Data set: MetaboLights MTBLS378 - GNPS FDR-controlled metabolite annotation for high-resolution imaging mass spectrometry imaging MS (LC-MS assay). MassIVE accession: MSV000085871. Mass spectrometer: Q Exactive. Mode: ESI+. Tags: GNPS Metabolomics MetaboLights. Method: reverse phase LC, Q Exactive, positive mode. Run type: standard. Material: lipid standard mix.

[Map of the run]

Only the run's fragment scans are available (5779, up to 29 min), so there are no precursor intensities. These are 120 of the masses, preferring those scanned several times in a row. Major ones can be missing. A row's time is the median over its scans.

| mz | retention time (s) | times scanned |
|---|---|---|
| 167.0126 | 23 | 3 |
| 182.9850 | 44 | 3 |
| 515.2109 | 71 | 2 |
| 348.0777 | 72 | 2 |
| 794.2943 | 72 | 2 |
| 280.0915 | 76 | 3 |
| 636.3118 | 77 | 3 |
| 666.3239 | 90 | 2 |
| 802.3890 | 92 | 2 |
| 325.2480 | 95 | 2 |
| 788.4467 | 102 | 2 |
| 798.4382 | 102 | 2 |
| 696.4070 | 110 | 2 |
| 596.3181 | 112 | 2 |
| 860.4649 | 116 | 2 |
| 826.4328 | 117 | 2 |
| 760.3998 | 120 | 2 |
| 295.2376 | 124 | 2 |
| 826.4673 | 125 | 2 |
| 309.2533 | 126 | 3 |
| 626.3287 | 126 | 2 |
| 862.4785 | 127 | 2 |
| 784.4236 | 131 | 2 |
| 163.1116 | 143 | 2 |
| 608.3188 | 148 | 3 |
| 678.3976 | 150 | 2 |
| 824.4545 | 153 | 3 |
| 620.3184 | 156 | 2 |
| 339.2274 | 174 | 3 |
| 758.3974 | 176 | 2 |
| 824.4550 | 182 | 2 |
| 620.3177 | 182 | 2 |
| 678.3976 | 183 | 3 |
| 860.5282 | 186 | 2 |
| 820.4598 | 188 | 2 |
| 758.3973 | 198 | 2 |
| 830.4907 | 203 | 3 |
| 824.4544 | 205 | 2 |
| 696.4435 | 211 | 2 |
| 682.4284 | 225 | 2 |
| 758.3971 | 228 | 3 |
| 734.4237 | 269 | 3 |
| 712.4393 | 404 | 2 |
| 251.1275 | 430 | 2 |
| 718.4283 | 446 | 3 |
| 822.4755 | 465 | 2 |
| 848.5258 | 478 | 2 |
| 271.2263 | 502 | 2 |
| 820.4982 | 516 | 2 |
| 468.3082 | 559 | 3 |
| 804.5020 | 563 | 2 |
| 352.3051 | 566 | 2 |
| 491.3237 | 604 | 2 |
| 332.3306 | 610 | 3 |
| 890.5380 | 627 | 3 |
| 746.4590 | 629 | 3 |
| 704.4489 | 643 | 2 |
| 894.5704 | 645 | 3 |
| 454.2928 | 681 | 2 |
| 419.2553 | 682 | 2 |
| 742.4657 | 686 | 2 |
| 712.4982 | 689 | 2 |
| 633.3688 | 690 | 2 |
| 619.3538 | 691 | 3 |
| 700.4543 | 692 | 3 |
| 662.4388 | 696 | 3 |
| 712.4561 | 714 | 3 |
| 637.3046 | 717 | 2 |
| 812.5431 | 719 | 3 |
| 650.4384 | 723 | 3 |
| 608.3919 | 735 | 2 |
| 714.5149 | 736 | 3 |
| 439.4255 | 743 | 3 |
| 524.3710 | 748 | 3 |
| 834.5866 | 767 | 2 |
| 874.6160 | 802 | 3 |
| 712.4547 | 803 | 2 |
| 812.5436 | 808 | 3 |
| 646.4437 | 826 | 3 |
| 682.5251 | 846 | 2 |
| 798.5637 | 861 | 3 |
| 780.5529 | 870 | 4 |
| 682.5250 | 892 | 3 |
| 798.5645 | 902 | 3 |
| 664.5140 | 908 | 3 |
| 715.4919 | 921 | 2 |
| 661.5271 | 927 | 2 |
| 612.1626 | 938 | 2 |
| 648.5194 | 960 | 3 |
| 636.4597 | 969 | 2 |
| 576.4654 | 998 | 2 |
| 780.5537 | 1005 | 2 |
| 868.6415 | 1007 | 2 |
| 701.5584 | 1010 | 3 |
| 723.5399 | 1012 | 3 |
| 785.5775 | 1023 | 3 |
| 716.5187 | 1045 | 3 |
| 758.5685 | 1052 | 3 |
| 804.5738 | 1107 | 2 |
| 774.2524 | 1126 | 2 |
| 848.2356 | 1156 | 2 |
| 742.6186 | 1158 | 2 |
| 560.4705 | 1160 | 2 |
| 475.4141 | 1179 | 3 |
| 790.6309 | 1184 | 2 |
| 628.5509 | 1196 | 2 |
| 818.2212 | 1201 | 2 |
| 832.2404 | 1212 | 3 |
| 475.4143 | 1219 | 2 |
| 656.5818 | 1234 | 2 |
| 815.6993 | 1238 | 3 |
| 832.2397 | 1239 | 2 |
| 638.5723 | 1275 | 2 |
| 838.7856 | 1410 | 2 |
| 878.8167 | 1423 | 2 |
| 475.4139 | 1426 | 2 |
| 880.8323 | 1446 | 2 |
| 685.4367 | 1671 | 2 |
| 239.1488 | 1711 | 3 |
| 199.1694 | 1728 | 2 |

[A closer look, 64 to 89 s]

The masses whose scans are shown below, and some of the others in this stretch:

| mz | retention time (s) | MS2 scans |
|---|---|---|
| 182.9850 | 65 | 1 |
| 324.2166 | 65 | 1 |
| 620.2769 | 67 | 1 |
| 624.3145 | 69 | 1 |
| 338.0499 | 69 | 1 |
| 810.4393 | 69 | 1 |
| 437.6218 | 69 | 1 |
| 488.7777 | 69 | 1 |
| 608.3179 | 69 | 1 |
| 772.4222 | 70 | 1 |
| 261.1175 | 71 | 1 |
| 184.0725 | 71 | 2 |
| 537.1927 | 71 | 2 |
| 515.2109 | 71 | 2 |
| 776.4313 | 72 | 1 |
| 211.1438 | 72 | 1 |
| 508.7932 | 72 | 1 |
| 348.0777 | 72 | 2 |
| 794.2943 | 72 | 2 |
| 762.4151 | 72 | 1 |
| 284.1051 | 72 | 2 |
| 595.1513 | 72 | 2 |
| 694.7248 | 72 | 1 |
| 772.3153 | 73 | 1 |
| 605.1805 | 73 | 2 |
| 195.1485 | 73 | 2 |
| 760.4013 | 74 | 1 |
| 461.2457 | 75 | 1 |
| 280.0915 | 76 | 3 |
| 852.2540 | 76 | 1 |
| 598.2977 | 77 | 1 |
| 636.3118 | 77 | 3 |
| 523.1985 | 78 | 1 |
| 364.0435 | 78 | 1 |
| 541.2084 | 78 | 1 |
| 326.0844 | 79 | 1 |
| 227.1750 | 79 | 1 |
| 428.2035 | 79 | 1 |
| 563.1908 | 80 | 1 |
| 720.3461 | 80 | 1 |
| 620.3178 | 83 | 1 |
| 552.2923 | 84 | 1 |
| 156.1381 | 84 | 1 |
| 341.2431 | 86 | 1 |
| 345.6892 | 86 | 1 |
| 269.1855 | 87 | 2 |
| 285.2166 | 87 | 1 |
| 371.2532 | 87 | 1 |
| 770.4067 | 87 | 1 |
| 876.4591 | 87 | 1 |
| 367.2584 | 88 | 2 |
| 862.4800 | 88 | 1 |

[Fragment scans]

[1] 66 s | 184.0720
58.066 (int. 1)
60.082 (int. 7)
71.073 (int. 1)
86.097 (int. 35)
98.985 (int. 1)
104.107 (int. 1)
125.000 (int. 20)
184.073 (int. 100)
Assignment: By mass alone: 86.097 C5H12N+, 60.082 C3H10N+.

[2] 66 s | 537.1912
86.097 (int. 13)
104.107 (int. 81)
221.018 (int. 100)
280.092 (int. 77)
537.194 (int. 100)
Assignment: Assigned ions: 104.107 C5H14NO+, 86.097 C5H12N+. The ion is C16H40N2NaO12P2+. Likely class: Glycerophospholipids.

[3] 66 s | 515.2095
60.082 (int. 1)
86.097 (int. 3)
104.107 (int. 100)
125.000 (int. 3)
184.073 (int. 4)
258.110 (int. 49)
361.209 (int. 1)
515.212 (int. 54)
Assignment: The ion is C16H41N2O12P2+.

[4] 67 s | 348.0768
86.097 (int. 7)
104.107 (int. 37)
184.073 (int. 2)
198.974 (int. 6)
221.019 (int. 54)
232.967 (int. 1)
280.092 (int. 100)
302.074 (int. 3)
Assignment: By mass alone: 104.107 C5H14NO+, 86.097 C5H12N+.

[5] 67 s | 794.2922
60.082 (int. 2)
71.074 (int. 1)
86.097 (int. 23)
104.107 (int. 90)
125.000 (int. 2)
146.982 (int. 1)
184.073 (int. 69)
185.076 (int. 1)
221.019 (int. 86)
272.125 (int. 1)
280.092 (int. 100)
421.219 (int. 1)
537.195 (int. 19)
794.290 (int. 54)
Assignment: By mass alone: 104.107 C5H14NO+, 86.097 C5H12N+.

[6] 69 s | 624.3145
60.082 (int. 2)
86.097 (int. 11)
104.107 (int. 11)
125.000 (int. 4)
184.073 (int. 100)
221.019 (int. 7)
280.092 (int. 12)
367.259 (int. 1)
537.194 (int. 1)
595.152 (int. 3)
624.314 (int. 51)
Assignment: Tentative composition C28H51NO12P+.

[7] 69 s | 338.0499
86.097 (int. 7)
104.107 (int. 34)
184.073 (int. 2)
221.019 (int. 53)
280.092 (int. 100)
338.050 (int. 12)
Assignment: By mass alone: 104.107 C5H14NO+, 86.097 C5H12N+.

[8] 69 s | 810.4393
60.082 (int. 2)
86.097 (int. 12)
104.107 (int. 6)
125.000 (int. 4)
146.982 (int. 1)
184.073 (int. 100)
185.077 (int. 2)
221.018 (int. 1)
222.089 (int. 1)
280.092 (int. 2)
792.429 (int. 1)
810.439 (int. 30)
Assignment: By mass alone: 104.107 C5H14NO+, 86.097 C5H12N+.

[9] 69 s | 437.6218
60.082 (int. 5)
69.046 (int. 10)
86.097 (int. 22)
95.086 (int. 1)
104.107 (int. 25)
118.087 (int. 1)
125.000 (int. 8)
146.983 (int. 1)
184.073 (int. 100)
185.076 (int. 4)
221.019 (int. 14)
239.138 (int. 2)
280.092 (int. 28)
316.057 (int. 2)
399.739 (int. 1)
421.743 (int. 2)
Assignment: By mass alone: 104.107 C5H14NO+, 86.097 C5H12N+, 69.046 C3H5N2+.

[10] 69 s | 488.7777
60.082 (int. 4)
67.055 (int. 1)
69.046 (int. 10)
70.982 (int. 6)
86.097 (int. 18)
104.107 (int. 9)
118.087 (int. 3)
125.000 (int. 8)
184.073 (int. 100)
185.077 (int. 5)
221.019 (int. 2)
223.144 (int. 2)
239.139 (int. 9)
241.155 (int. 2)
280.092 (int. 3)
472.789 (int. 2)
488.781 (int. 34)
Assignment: By mass alone: 104.107 C5H14NO+, 86.097 C5H12N+, 69.046 C3H5N2+.

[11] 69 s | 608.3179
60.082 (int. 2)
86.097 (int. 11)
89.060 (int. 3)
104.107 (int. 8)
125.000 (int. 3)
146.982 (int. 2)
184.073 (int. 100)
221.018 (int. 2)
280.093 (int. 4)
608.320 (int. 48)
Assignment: Tentative formulas, best first: C33H47NNaO8+ 0.16. By mass alone: 104.107 C5H14NO+, 86.097 C5H12N+.

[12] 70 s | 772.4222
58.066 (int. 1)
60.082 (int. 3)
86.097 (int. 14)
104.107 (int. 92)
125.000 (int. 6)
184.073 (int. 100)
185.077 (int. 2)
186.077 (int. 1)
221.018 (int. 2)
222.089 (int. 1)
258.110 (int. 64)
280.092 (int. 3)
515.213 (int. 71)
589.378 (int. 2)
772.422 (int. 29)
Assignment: By mass alone: 104.107 C5H14NO+, 86.097 C5H12N+.

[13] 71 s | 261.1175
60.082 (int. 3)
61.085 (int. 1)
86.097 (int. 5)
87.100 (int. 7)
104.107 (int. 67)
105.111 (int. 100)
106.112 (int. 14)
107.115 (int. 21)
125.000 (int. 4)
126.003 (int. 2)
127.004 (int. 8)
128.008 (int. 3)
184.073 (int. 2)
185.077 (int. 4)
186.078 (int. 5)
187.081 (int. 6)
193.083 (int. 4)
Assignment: No confident match or formula.

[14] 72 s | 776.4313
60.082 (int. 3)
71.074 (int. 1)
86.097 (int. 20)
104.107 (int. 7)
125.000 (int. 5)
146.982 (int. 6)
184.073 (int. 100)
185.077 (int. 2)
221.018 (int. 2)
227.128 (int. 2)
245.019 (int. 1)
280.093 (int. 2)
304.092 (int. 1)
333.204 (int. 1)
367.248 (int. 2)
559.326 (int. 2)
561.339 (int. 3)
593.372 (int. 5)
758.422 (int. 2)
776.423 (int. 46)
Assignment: By mass alone: 104.107 C5H14NO+, 86.097 C5H12N+.

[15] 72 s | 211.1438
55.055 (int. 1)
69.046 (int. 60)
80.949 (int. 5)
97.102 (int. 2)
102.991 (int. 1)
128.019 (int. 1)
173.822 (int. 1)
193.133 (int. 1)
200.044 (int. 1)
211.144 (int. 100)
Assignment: [M+H]+ of C11H18N2O2, probably 8-imidazol-1-yloctanoic acid, O=C(O)CCCCCCCn1ccnc1.
Candidates for C11H18N2O2 [M+H]+, with the chance of each: 8-imidazol-1-yloctanoic acid, O=C(O)CCCCCCCn1ccnc1 0.76; something else 0.24

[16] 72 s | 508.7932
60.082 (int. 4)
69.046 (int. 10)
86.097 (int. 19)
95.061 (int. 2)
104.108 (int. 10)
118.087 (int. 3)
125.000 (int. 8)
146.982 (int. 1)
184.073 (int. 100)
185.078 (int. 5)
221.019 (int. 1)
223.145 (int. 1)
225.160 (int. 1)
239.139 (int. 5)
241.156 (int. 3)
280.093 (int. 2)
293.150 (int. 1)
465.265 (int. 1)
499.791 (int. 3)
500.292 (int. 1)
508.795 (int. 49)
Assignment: By mass alone: 104.108 C5H14NO+, 86.097 C5H12N+, 69.046 C3H5N2+.

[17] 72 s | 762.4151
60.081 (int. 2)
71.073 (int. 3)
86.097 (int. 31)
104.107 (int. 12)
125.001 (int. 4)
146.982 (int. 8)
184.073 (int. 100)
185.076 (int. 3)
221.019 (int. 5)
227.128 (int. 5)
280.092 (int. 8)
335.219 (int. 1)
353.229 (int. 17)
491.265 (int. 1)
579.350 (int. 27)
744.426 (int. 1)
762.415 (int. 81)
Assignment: By mass alone: 104.107 C5H14NO+, 86.097 C5H12N+.

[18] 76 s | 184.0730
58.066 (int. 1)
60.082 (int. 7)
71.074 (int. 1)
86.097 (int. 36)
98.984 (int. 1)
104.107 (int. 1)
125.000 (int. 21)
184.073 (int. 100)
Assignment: Fragment formulas: 86.097 C5H12N+, 60.082 C3H10N+. The ion is C5H15NO4P+.

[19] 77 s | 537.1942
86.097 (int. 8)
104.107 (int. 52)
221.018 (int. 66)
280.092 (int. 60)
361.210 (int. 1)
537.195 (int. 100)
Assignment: Peaks explained: 104.107 C5H14NO+, 86.097 C5H12N+. The ion is C16H40N2NaO12P2+. Likely class: Glycerophospholipids.

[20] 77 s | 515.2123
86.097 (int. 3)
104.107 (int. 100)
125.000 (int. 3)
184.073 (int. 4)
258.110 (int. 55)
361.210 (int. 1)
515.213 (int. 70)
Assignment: The ion is C16H41N2O12P2+.

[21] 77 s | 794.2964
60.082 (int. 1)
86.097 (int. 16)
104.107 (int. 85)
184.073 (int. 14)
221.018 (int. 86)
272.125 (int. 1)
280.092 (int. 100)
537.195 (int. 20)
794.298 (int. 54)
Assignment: By mass alone: 104.107 C5H14NO+, 86.097 C5H12N+.

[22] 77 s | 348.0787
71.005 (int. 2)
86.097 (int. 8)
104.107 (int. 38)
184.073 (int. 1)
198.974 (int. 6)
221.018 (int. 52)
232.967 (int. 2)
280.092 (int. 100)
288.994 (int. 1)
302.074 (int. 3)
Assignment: By mass alone: 104.107 C5H14NO+, 86.097 C5H12N+.

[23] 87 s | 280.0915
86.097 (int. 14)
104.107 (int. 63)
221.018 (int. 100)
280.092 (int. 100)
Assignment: Fragment formulas: 221.018 C5H11NaO6P+, 104.107 C5H14NO+, 86.097 C5H12N+. Best structure, with high confidence: Glycero-3-phosphocholine, C[N+](C)(C)CCOP(=O)([O-])OCC(O)CO (C8H20NO6P, [M+Na]+). Likely class: Glycerophospholipids.
Candidates for C8H20NO6P [M+Na]+, with the chance of each: Glycero-3-phosphocholine, C[N+](C)(C)CCOP(=O)([O-])OCC(O)CO 0.98; something else 0.02

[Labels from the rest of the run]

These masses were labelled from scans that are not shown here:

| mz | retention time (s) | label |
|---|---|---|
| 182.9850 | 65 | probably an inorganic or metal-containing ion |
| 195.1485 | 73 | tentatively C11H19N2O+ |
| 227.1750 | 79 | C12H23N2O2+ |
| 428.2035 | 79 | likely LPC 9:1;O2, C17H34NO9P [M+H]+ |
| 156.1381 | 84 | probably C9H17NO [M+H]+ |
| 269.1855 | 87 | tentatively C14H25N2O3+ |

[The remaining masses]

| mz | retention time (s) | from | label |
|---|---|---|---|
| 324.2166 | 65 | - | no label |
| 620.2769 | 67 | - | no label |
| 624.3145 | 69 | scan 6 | tentatively C28H51NO12P+ |
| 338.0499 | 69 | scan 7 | no label |
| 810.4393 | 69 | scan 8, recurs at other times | no label (perhaps background, or a peak's tail) |
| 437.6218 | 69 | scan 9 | no label |
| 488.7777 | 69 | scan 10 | no label |
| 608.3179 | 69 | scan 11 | no label |
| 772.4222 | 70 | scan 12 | no label |
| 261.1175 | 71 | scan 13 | no label |
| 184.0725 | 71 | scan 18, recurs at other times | C5H15NO4P+ (perhaps background, or a peak's tail) |
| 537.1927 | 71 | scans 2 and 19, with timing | probably [2M+Na]+ of the molecule that gives 280.0915 (Glycero-3-phosphocholine) |
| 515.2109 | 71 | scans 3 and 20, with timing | probably [2M+H]+ of the molecule that gives 280.0915 (Glycero-3-phosphocholine) |
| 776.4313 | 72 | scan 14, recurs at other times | no label (perhaps background, or a peak's tail) |
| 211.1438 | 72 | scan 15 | likely 8-imidazol-1-yloctanoic acid, C11H18N2O2 [M+H]+ |
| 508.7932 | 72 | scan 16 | no label |
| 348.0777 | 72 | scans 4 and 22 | no label |
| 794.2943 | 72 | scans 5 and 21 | no label |
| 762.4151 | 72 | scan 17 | no label |
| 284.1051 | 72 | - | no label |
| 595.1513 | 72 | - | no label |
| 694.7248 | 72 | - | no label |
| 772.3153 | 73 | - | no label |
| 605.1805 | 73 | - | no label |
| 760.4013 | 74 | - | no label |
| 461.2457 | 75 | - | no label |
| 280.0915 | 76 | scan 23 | Glycero-3-phosphocholine, C8H20NO6P [M+Na]+ |
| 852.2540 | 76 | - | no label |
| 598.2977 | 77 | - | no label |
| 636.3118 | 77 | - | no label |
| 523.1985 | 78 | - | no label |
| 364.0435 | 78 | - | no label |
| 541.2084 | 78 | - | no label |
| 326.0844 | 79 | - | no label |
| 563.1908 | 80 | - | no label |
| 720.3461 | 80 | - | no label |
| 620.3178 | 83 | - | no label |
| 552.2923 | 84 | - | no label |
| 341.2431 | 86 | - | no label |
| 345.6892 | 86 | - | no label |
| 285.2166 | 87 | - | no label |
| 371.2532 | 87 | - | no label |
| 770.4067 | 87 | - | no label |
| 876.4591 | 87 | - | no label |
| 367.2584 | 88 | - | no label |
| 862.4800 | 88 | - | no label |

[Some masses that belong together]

- At 76 s, 3 masses probably come from one molecule, Glycero-3-phosphocholine (C8H20NO6P): 280.0915 [M+Na]+, 515.2109 [2M+H]+ and 537.1927 [2M+Na]+.